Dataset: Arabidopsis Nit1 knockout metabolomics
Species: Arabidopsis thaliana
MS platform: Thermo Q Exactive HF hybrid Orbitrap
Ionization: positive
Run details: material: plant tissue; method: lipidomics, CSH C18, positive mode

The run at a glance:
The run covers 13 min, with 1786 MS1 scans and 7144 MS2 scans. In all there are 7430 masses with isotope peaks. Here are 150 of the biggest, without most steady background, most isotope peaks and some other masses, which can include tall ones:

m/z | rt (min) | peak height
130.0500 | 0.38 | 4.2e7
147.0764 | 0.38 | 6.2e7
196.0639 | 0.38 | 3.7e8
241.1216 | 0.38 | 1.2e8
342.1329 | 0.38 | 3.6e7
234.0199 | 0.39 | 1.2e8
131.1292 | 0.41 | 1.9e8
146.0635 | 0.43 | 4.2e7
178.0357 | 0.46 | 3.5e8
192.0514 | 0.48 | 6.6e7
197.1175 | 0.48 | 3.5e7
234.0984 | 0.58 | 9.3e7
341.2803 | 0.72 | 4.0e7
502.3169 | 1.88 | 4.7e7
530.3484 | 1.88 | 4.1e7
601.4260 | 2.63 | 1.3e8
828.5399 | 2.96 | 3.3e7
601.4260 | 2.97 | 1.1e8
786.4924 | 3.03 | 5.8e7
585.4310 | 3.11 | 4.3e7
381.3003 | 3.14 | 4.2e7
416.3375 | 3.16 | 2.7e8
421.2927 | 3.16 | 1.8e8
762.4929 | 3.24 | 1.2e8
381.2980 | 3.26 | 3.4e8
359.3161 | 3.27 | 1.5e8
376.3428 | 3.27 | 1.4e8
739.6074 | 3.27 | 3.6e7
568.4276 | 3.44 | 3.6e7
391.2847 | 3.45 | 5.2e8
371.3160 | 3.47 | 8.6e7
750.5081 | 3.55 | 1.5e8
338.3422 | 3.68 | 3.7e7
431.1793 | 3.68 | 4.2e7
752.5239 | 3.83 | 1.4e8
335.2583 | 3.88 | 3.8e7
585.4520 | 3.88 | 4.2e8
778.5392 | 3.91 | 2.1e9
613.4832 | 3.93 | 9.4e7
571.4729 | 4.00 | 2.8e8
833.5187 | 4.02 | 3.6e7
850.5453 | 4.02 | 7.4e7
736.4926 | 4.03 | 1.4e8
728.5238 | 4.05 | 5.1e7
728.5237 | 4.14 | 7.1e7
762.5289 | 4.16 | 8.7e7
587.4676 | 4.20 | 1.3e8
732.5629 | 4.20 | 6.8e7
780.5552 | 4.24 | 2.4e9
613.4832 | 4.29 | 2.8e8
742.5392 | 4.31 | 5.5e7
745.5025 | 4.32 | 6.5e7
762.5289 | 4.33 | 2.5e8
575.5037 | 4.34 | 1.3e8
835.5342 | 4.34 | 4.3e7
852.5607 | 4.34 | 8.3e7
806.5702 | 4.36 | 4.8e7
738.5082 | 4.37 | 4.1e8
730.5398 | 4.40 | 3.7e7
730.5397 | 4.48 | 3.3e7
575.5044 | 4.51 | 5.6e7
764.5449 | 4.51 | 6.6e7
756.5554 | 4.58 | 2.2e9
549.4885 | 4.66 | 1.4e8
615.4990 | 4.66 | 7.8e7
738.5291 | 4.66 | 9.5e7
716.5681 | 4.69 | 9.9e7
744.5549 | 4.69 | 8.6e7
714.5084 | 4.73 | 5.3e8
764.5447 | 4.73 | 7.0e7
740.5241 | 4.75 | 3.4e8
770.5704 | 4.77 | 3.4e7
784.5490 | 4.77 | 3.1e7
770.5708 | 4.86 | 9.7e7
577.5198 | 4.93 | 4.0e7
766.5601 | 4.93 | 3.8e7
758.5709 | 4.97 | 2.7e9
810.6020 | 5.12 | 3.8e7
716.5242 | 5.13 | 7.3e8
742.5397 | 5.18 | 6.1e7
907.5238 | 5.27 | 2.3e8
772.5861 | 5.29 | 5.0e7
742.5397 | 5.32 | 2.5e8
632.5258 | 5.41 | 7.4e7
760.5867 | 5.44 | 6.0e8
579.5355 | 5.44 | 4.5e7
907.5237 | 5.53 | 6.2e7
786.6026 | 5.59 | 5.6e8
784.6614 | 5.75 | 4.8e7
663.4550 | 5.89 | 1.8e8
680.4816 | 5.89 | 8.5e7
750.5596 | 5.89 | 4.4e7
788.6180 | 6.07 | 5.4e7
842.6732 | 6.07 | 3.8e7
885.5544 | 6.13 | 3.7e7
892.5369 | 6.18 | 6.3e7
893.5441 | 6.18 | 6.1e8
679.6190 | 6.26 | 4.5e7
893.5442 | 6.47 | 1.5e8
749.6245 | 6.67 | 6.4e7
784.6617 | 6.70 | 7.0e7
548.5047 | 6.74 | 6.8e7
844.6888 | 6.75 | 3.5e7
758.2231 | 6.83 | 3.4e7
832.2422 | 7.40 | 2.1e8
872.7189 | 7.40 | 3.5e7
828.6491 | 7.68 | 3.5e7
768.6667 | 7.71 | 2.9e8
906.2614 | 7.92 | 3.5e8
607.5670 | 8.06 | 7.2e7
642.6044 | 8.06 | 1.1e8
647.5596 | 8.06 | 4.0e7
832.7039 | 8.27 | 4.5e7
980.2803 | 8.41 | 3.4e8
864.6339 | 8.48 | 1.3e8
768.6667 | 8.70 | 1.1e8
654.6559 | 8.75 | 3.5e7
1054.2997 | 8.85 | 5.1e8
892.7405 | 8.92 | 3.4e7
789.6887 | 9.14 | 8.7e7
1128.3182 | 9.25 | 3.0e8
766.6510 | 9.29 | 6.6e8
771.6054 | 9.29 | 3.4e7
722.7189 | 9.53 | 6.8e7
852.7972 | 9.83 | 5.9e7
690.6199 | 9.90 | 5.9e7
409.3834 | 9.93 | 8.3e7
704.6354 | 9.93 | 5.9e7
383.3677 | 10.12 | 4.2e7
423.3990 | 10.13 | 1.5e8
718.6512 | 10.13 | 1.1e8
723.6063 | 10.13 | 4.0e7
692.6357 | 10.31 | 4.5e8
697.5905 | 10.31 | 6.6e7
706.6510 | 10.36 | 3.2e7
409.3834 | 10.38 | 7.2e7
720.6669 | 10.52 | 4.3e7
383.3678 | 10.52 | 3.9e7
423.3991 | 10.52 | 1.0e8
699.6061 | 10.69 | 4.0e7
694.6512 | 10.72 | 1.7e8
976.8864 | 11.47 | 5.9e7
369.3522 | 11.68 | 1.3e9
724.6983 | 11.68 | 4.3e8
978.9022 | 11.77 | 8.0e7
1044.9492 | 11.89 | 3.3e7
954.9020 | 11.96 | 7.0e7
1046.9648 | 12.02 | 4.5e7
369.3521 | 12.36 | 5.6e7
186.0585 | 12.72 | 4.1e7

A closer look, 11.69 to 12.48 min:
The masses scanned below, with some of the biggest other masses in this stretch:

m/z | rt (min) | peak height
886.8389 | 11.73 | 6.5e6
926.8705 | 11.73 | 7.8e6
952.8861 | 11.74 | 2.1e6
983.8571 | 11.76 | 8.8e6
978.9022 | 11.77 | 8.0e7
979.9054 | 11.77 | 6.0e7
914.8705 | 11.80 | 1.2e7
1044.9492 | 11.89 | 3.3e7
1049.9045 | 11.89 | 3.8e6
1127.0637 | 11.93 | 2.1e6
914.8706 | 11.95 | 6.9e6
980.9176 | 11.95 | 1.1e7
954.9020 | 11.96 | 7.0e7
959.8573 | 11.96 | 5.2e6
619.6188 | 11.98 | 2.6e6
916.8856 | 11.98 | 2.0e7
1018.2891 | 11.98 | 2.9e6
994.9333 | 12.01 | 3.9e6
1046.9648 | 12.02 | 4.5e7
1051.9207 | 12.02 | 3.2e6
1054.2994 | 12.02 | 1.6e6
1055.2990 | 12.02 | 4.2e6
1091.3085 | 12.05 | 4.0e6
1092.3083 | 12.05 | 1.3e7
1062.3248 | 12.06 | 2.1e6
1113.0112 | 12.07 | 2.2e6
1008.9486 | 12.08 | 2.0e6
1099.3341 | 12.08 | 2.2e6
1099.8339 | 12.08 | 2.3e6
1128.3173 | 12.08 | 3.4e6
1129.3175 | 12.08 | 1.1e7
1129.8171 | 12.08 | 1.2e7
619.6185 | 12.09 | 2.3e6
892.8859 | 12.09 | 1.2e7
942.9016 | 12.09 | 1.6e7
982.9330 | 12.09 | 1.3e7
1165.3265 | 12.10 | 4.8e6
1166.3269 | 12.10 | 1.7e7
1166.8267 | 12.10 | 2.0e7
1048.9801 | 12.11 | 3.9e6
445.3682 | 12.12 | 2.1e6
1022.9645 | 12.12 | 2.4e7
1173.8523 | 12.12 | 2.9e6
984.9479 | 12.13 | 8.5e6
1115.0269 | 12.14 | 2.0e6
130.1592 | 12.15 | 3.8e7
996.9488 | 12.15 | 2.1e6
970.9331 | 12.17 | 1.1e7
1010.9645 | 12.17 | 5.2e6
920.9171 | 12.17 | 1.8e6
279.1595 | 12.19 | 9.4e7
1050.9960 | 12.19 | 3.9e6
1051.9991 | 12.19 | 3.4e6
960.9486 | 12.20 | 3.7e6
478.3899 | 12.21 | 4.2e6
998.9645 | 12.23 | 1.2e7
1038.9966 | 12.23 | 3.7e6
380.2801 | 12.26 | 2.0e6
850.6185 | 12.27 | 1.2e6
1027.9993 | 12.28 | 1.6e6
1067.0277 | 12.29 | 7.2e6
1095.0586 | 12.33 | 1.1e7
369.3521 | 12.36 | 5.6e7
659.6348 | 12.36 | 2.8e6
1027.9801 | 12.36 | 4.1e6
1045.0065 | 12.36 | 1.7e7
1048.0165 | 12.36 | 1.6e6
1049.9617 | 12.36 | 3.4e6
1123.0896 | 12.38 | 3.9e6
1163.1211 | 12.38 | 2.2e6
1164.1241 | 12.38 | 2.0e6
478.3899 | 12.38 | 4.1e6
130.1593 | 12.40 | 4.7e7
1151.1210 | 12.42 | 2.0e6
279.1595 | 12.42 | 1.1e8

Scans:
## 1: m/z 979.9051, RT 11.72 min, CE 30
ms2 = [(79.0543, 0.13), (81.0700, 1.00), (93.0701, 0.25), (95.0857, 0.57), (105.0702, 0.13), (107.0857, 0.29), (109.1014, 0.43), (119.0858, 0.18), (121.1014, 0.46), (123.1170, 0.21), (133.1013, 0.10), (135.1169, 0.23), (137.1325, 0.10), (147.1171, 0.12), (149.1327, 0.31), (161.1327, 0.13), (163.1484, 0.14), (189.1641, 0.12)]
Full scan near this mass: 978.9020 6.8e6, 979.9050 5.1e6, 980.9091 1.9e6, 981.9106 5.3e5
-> Low-mass fragments fit 163.1484 C12H19+, 161.1327 C12H17+, 149.1327 C11H17+, 147.1171 C11H15+, 137.1325 C10H17+, 135.1169 C10H15+, 133.1013 C10H13+, 123.1170 C9H15+, 119.0858 C9H11+, 109.1014 C8H13+, 107.0857 C8H11+, 105.0702 C8H9+, 95.0857 C7H11+, 93.0701 C7H9+, 81.0700 C6H9+, 79.0543 C6H7+. No confident formula. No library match.

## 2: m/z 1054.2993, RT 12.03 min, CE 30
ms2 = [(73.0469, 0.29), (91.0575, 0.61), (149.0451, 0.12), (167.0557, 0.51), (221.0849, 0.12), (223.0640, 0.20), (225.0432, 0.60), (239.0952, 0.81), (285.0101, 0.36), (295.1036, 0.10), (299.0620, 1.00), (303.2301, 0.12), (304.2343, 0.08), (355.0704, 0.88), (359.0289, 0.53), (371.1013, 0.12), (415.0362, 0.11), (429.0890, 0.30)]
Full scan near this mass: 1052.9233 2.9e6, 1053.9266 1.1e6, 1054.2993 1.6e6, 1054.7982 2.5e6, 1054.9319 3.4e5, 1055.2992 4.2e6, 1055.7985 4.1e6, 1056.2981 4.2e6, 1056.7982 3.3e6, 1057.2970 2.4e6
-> Reads as siloxane background ion. Confidence 0.95. The spectrum may be mixed.

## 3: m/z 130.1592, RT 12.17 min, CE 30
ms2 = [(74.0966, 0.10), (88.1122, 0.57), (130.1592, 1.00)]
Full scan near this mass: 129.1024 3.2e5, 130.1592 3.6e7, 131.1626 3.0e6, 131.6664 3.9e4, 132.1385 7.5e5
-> The ion is C8H20N+. Confidence 1.00. Likely class: Organonitrogen compounds.
Annotated peaks: 74.0966: C4H12N+ (loss of C4H8); 88.1122: C5H14N+ (loss of C3H6); 130.1592: C8H20N+ precursor

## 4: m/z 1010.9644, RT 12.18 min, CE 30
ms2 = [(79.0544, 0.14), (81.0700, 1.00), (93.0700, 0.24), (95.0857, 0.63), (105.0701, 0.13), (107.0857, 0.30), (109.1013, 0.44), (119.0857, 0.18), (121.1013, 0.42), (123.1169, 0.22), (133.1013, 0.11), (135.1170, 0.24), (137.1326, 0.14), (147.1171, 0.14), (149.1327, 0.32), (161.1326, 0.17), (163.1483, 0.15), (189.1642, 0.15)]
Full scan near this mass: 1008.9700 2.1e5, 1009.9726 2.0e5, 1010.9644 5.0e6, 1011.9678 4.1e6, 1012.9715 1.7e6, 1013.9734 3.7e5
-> Low-mass fragments fit 163.1483 C12H19+, 161.1326 C12H17+, 149.1327 C11H17+, 147.1171 C11H15+, 137.1326 C10H17+, 135.1170 C10H15+, 133.1013 C10H13+, 123.1169 C9H15+, 119.0857 C9H11+, 109.1013 C8H13+, 107.0857 C8H11+, 105.0701 C8H9+, 95.0857 C7H11+, 93.0700 C7H9+, 81.0700 C6H9+, 79.0544 C6H7+. No confident formula. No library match.

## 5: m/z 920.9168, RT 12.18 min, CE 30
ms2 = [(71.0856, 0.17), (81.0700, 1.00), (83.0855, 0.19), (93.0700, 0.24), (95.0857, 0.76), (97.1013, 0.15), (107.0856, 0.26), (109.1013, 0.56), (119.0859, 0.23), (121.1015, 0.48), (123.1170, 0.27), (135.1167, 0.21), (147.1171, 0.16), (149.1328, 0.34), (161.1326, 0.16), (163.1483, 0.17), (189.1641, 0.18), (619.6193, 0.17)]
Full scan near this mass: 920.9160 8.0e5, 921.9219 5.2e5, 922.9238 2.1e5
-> Ion formula probably C63H118NO2+. Confidence 0.50.
Annotated peaks: 71.0856: C5H11+; 81.0700: C6H9+; 83.0855: C6H11+; 93.0700: C7H9+; 95.0857: C7H11+; 97.1013: C7H13+; 107.0856: C8H11+; 109.1013: C8H13+; 119.0859: C9H11+; 123.1170: C9H15+; 135.1167: C10H15+; 147.1171: C11H15+; 149.1328: C11H17+; 161.1326: C12H17+; 163.1483: C12H19+; 189.1641: C14H21+; 619.6193: C45H79+

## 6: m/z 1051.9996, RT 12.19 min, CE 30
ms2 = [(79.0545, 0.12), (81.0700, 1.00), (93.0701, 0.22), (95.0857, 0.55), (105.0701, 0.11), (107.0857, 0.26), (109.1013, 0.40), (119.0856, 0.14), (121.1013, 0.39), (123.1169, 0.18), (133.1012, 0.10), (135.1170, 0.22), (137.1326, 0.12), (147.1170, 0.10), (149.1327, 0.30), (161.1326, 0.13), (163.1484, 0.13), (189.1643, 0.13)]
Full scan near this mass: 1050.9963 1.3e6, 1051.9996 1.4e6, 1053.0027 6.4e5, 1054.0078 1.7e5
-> Low-mass fragments fit 163.1484 C12H19+, 161.1326 C12H17+, 149.1327 C11H17+, 147.1170 C11H15+, 137.1326 C10H17+, 135.1170 C10H15+, 133.1012 C10H13+, 123.1169 C9H15+, 119.0856 C9H11+, 109.1013 C8H13+, 107.0857 C8H11+, 105.0701 C8H9+, 95.0857 C7H11+, 93.0701 C7H9+, 81.0700 C6H9+, 79.0545 C6H7+. No confident formula. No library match.

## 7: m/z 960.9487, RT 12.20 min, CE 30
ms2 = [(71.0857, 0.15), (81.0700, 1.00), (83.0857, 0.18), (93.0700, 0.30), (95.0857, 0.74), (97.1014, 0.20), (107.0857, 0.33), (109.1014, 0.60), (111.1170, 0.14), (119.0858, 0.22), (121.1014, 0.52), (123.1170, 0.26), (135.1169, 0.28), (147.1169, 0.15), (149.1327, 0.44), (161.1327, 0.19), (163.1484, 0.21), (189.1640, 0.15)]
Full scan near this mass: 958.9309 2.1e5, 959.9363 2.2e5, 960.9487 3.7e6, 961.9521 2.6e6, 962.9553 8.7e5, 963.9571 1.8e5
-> Low-mass fragments fit 163.1484 C12H19+, 161.1327 C12H17+, 149.1327 C11H17+, 147.1169 C11H15+, 135.1169 C10H15+, 123.1170 C9H15+, 119.0858 C9H11+, 111.1170 C8H15+, 109.1014 C8H13+, 107.0857 C8H11+, 97.1014 C7H13+, 95.0857 C7H11+, 93.0700 C7H9+, 83.0857 C6H11+, 81.0700 C6H9+, 71.0857 C5H11+. No confident formula. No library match.

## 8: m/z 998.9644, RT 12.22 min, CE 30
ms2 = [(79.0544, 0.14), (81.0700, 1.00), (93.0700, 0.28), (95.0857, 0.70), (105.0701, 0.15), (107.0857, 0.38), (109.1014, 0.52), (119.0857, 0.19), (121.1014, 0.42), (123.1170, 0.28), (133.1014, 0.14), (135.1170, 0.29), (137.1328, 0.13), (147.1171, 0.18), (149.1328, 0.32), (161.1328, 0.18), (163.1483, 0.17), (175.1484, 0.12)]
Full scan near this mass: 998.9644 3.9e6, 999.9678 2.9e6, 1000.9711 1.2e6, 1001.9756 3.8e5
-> Low-mass fragments fit 163.1483 C12H19+, 161.1328 C12H17+, 149.1328 C11H17+, 147.1171 C11H15+, 137.1328 C10H17+, 135.1170 C10H15+, 133.1014 C10H13+, 123.1170 C9H15+, 119.0857 C9H11+, 109.1014 C8H13+, 107.0857 C8H11+, 105.0701 C8H9+, 95.0857 C7H11+, 93.0700 C7H9+, 81.0700 C6H9+, 79.0544 C6H7+. No confident formula. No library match.

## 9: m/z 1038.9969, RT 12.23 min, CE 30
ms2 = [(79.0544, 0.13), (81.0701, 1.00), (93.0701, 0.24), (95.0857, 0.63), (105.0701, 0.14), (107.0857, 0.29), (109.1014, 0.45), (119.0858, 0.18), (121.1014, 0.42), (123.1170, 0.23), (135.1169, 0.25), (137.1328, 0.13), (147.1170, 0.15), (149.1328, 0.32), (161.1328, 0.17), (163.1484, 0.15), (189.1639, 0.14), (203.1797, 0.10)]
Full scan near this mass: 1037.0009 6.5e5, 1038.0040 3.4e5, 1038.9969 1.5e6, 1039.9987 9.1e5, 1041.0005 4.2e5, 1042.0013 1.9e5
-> Low-mass fragments fit 163.1484 C12H19+, 161.1328 C12H17+, 149.1328 C11H17+, 147.1170 C11H15+, 137.1328 C10H17+, 135.1169 C10H15+, 123.1170 C9H15+, 119.0858 C9H11+, 109.1014 C8H13+, 107.0857 C8H11+, 105.0701 C8H9+, 95.0857 C7H11+, 93.0701 C7H9+, 81.0701 C6H9+, 79.0544 C6H7+. No confident formula. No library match.

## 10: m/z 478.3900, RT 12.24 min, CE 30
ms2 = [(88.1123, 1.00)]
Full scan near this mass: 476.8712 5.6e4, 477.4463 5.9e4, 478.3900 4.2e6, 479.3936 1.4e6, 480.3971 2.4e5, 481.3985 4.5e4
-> The ion is C29H52NO4+. Confidence 0.90. Likely class: Steroids and steroid derivatives. This scan alone may not settle the call.
Annotated peaks: 88.1123: C5H14N+

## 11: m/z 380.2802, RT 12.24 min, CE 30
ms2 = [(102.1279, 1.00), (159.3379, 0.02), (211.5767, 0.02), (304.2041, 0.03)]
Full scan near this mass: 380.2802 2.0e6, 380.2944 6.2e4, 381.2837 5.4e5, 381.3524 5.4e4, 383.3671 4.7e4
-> Ion formula probably C22H38NO4+. Confidence 0.83.
Annotated peaks: 102.1279: C6H16N+

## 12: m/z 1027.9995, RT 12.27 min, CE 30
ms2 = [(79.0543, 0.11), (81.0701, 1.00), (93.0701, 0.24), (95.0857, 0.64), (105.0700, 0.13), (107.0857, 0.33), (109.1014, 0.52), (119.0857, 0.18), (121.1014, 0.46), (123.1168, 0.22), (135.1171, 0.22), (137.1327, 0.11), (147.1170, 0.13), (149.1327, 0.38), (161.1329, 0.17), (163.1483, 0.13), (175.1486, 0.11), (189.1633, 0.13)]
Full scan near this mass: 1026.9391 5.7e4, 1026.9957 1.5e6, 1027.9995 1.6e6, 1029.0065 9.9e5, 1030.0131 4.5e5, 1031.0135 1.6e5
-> Low-mass fragments fit 163.1483 C12H19+, 161.1329 C12H17+, 149.1327 C11H17+, 147.1170 C11H15+, 137.1327 C10H17+, 135.1171 C10H15+, 123.1168 C9H15+, 119.0857 C9H11+, 109.1014 C8H13+, 107.0857 C8H11+, 105.0700 C8H9+, 95.0857 C7H11+, 93.0701 C7H9+, 81.0701 C6H9+, 79.0543 C6H7+. No confident formula. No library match.

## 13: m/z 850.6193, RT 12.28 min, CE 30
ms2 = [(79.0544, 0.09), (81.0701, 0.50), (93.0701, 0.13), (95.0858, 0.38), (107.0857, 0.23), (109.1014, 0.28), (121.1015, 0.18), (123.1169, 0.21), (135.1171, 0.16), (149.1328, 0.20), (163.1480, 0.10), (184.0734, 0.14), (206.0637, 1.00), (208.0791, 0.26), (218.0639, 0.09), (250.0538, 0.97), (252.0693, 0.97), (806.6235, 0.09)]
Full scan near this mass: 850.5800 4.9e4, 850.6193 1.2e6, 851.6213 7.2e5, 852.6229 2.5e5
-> Low-mass fragments fit 163.1480 C12H19+, 149.1328 C11H17+, 135.1171 C10H15+, 123.1169 C9H15+, 109.1014 C8H13+, 107.0857 C8H11+, 95.0858 C7H11+, 93.0701 C7H9+, 81.0701 C6H9+, 79.0544 C6H7+. No confident formula. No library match.

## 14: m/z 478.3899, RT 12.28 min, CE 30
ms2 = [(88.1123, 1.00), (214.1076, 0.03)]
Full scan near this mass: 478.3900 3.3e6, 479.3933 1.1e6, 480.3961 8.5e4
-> The ion is C29H52NO4+. Confidence 0.92. Likely class: Steroids and steroid derivatives.
Annotated peaks: 88.1123: C5H14N+

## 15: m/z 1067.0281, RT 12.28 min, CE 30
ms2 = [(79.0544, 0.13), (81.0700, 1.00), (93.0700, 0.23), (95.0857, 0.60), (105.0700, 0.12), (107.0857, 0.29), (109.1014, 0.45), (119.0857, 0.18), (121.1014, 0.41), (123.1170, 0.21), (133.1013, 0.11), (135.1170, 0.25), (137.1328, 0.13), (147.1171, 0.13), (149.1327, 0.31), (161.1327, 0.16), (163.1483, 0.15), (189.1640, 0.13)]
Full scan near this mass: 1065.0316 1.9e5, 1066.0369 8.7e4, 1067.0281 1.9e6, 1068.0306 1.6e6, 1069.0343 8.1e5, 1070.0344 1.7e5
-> Low-mass fragments fit 163.1483 C12H19+, 161.1327 C12H17+, 149.1327 C11H17+, 147.1171 C11H15+, 137.1328 C10H17+, 135.1170 C10H15+, 133.1013 C10H13+, 123.1170 C9H15+, 119.0857 C9H11+, 109.1014 C8H13+, 107.0857 C8H11+, 105.0700 C8H9+, 95.0857 C7H11+, 93.0700 C7H9+, 81.0700 C6H9+, 79.0544 C6H7+. No confident formula. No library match.

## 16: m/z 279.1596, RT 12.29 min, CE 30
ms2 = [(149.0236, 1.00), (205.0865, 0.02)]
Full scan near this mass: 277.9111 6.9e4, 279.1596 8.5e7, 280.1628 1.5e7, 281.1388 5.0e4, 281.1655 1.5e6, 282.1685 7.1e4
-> [M+H]+ of C16H22O4; a weak lead is Dibutyl phthalate, CCCCOC(=O)c1ccccc1C(=O)OCCCC or something close to it. Confidence 0.61. Likely class: Benzene and substituted derivatives.
Ranked candidates for C16H22O4 [M+H]+: Dibutyl phthalate, CCCCOC(=O)c1ccccc1C(=O)OCCCC 0.47; Diisobutyl phthalate, CC(C)COC(=O)c1ccccc1C(=O)OCC(C)C 0.06; Octyl hydrogen phthalate, CCCCCCCCOC(=O)c1ccccc1C(=O)O 0.05; something else 0.42
Annotated peaks: 149.0236: C8H5O3+

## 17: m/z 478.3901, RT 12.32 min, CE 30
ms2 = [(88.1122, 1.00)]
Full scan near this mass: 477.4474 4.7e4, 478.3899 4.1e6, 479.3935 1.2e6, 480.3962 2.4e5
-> The ion is C29H52NO4+. Confidence 0.90. Likely class: Steroids and steroid derivatives. This scan alone may not settle the call.
Annotated peaks: 88.1122: C5H14N+

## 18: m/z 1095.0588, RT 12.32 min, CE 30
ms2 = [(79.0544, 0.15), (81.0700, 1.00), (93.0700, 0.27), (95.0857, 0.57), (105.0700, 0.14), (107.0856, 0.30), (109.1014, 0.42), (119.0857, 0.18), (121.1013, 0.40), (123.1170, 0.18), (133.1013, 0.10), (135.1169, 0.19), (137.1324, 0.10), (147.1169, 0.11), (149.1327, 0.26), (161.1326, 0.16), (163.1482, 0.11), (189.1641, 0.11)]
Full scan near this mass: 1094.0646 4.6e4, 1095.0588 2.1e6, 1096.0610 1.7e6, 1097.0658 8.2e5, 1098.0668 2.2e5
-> Low-mass fragments fit 163.1482 C12H19+, 161.1326 C12H17+, 149.1327 C11H17+, 147.1169 C11H15+, 137.1324 C10H17+, 135.1169 C10H15+, 133.1013 C10H13+, 123.1170 C9H15+, 119.0857 C9H11+, 109.1014 C8H13+, 107.0856 C8H11+, 105.0700 C8H9+, 95.0857 C7H11+, 93.0700 C7H9+, 81.0700 C6H9+, 79.0544 C6H7+. No confident formula. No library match.

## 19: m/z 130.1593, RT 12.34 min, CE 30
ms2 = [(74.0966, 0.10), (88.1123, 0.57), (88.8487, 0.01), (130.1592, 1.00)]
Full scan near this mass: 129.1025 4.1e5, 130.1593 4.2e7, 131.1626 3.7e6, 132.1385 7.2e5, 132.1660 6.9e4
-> The ion is C8H20N+. Confidence 1.00. Likely class: Organonitrogen compounds.
Annotated peaks: 74.0966: C4H12N+ (loss of C4H8); 88.1123: C5H14N+ (loss of C3H6); 130.1592: C8H20N+ precursor

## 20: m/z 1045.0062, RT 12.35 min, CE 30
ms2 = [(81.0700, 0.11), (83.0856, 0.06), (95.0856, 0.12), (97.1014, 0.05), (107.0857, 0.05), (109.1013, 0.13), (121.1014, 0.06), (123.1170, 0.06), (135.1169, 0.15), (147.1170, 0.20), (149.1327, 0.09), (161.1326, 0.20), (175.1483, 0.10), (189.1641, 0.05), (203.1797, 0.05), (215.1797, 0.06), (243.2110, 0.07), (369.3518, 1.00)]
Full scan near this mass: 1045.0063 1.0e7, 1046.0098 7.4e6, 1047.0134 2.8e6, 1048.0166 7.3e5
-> Low-mass fragments fit 161.1326 C12H17+, 149.1327 C11H17+, 147.1170 C11H15+, 135.1169 C10H15+, 123.1170 C9H15+, 109.1013 C8H13+, 97.1014 C7H13+, 95.0856 C7H11+, 83.0856 C6H11+, 81.0700 C6H9+. No confident formula. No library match.

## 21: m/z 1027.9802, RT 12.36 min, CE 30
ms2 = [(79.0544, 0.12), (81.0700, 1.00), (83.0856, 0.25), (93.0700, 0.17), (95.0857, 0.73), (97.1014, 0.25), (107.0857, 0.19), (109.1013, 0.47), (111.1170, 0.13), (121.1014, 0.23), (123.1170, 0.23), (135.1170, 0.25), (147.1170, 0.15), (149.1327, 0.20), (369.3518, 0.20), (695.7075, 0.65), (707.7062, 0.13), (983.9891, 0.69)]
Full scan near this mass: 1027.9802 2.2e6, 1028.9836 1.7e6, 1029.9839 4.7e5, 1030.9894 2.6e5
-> Neutral losses: CO2 to 983.9891. Low-mass fragments fit 149.1327 C11H17+, 147.1170 C11H15+, 135.1170 C10H15+, 123.1170 C9H15+, 111.1170 C8H15+, 109.1013 C8H13+, 107.0857 C8H11+, 97.1014 C7H13+, 95.0857 C7H11+, 93.0700 C7H9+, 83.0856 C6H11+, 81.0700 C6H9+, 79.0544 C6H7+. No confident formula. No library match.

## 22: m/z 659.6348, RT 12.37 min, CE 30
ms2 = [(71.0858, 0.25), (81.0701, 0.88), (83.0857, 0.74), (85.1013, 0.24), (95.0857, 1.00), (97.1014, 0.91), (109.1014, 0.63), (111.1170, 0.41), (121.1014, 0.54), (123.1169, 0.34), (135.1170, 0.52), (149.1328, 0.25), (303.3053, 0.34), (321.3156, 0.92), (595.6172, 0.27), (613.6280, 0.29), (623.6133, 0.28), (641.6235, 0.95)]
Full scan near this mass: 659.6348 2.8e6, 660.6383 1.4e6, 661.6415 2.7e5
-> Tentatively the lipid FA 44:3;O (C44H82O3, [M+H]+). Confidence 0.54.
Annotated peaks: 71.0858: C5H11+; 81.0701: C6H9+; 83.0857: C6H11+; 85.1013: C6H13+; 95.0857: C7H11+; 97.1014: C7H13+; 109.1014: C8H13+; 111.1170: C8H15+; 123.1169: C9H15+; 135.1170: C10H15+; 149.1328: C11H17+; 303.3053: C22H39+; 321.3156: C22H41O+; 595.6172: C43H79+ (loss of CH2O2 + H2O); 613.6280: C43H81O+ (loss of CH2O2); 623.6133: C44H79O+ (loss of 2 H2O); 641.6235: C44H81O2+ (loss of H2O)

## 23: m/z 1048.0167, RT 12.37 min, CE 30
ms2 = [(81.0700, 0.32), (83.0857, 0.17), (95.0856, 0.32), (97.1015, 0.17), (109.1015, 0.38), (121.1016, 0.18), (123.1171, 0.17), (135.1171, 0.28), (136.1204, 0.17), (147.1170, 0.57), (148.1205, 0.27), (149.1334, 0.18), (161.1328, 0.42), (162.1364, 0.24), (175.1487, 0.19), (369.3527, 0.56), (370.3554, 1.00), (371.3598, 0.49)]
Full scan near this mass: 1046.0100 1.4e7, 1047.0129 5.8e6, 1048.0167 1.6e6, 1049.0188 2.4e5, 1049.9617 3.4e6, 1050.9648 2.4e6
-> Low-mass fragments fit 161.1328 C12H17+, 147.1170 C11H15+, 135.1171 C10H15+, 123.1171 C9H15+, 109.1015 C8H13+, 97.1015 C7H13+, 95.0856 C7H11+, 83.0857 C6H11+, 81.0700 C6H9+. No confident formula. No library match.

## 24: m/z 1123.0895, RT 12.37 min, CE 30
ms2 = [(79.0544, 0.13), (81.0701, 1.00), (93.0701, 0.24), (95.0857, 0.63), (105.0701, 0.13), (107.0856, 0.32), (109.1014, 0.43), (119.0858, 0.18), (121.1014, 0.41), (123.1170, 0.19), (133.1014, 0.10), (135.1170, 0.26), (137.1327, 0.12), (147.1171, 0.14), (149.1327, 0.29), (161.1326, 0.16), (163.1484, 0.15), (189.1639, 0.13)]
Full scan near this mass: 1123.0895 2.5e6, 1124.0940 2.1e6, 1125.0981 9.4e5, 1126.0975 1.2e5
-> Low-mass fragments fit 163.1484 C12H19+, 161.1326 C12H17+, 149.1327 C11H17+, 147.1171 C11H15+, 137.1327 C10H17+, 135.1170 C10H15+, 133.1014 C10H13+, 123.1170 C9H15+, 119.0858 C9H11+, 109.1014 C8H13+, 107.0856 C8H11+, 105.0701 C8H9+, 95.0857 C7H11+, 93.0701 C7H9+, 81.0701 C6H9+, 79.0544 C6H7+. No confident formula. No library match.

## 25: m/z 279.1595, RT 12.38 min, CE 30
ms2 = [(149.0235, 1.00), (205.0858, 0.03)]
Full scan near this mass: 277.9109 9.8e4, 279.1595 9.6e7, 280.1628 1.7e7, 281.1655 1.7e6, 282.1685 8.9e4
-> [M+H]+ of C16H22O4; a weak lead is Dibutyl phthalate, CCCCOC(=O)c1ccccc1C(=O)OCCCC or something close to it. Confidence 0.61. Likely class: Benzene and substituted derivatives.
Ranked candidates for C16H22O4 [M+H]+: Dibutyl phthalate, CCCCOC(=O)c1ccccc1C(=O)OCCCC 0.48; Diisobutyl phthalate, CC(C)COC(=O)c1ccccc1C(=O)OCC(C)C 0.04; Butyl isobutyl phthalate, CCCCOC(=O)c1ccccc1C(=O)OCC(C)C 0.03; Octyl hydrogen phthalate, CCCCCCCCOC(=O)c1ccccc1C(=O)O 0.03; something else 0.42
Annotated peaks: 149.0235: C8H5O3+

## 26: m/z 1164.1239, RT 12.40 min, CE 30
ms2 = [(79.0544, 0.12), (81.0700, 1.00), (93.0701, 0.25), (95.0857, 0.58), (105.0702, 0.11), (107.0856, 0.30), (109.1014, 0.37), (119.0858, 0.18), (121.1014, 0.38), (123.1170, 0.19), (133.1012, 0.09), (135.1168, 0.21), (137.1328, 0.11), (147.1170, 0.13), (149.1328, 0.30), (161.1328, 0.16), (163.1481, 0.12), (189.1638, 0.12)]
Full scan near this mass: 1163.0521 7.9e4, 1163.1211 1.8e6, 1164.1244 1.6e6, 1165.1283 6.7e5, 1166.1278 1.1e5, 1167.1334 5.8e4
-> Low-mass fragments fit 163.1481 C12H19+, 161.1328 C12H17+, 149.1328 C11H17+, 147.1170 C11H15+, 137.1328 C10H17+, 135.1168 C10H15+, 133.1012 C10H13+, 123.1170 C9H15+, 119.0858 C9H11+, 109.1014 C8H13+, 107.0856 C8H11+, 105.0702 C8H9+, 95.0857 C7H11+, 93.0701 C7H9+, 81.0700 C6H9+, 79.0544 C6H7+. No confident formula. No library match.

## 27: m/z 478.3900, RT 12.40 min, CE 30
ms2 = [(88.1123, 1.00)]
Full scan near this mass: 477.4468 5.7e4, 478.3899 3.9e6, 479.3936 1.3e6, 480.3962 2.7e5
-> Ion formula probably C29H52NO4+. Confidence 0.89. Likely class: Steroids and steroid derivatives. This scan alone may not settle the call.
Annotated peaks: 88.1123: C5H14N+

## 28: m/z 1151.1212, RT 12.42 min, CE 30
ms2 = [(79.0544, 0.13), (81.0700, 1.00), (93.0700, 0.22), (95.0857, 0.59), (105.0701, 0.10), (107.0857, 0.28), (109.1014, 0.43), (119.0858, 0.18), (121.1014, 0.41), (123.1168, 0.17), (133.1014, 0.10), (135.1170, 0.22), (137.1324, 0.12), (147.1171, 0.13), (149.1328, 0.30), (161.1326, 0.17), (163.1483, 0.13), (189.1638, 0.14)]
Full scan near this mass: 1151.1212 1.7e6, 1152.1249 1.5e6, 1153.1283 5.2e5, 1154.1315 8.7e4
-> Low-mass fragments fit 163.1483 C12H19+, 161.1326 C12H17+, 149.1328 C11H17+, 147.1171 C11H15+, 137.1324 C10H17+, 135.1170 C10H15+, 133.1014 C10H13+, 123.1168 C9H15+, 119.0858 C9H11+, 109.1014 C8H13+, 107.0857 C8H11+, 105.0701 C8H9+, 95.0857 C7H11+, 93.0700 C7H9+, 81.0700 C6H9+, 79.0544 C6H7+. No confident formula. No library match.

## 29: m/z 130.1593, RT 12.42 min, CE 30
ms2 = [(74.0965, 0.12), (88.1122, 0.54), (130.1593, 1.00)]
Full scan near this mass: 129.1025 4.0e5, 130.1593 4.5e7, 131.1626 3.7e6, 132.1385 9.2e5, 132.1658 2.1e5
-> The ion is C8H20N+. Confidence 1.00. Likely class: Organonitrogen compounds.
Annotated peaks: 74.0965: C4H12N+ (loss of C4H8); 88.1122: C5H14N+ (loss of C3H6); 130.1593: C8H20N+ precursor

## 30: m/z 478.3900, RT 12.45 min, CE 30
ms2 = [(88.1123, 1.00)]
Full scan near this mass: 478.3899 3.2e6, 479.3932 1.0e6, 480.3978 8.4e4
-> The ion is C29H52NO4+. This scan alone may not settle the call. Confidence 0.90.
Annotated peaks: 88.1123: C5H14N+

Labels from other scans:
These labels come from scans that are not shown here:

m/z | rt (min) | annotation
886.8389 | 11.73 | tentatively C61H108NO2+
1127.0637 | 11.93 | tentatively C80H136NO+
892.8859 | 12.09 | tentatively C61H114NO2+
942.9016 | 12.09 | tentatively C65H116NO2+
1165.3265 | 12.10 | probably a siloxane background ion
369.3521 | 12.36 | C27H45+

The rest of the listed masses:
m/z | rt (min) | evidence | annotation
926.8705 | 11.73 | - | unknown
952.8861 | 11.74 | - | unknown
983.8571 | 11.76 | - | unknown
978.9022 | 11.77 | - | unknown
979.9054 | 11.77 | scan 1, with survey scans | probably an isotope peak of 978.9022
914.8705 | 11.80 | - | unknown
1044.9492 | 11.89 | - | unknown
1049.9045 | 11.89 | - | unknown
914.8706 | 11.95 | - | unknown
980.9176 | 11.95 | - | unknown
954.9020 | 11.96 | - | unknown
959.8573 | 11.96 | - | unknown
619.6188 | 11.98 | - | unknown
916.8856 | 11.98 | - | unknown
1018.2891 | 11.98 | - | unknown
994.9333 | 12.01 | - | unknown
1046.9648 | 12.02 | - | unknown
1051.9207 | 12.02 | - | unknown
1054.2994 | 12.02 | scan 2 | probably a siloxane background ion
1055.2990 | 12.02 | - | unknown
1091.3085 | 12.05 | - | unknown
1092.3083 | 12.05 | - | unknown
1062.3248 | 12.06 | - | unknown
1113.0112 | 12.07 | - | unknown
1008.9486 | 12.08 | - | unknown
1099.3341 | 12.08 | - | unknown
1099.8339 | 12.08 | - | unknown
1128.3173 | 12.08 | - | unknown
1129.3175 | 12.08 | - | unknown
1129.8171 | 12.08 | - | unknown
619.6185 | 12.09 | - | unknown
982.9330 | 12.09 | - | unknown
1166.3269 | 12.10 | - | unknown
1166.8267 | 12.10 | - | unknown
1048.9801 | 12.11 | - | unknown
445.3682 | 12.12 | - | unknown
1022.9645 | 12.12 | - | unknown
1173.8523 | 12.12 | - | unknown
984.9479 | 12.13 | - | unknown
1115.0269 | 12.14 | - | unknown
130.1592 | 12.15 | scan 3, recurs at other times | C8H20N+ (perhaps background, or a peak's tail)
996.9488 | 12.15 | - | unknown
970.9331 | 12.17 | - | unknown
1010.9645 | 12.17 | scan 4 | unknown
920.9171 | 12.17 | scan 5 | tentatively C63H118NO2+
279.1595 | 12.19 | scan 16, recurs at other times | tentatively Dibutyl phthalate or an isomer, C16H22O4 [M+H]+, usually a lab contaminant (perhaps background, or a peak's tail)
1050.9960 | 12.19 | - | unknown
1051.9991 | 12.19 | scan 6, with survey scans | probably an isotope peak of 1050.9960
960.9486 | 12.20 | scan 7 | unknown
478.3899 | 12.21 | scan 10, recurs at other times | probably C29H52NO4+ (perhaps background, or a peak's tail)
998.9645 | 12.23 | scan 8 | unknown
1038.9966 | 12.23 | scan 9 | unknown
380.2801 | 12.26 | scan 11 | tentatively C22H38NO4+
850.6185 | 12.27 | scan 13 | unknown
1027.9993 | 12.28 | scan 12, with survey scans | probably an isotope peak of 1026.9961
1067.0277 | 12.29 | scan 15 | unknown
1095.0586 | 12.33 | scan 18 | unknown
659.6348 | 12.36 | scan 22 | tentatively FA 44:3;O, C44H82O3 [M+H]+
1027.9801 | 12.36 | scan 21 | unknown
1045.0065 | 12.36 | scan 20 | unknown
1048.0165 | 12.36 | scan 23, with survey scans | probably an isotope peak of 1045.0065
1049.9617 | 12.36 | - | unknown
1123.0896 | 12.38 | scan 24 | unknown
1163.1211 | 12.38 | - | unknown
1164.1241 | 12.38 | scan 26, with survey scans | probably an isotope peak of 1163.1211
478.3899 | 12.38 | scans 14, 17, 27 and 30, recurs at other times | C29H52NO4+ (perhaps background, or a peak's tail)
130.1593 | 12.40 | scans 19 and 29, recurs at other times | C8H20N+ (perhaps background, or a peak's tail)
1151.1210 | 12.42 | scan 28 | unknown
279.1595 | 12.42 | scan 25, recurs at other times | tentatively Dibutyl phthalate or an isomer, C16H22O4 [M+H]+, usually a lab contaminant (perhaps background, or a peak's tail)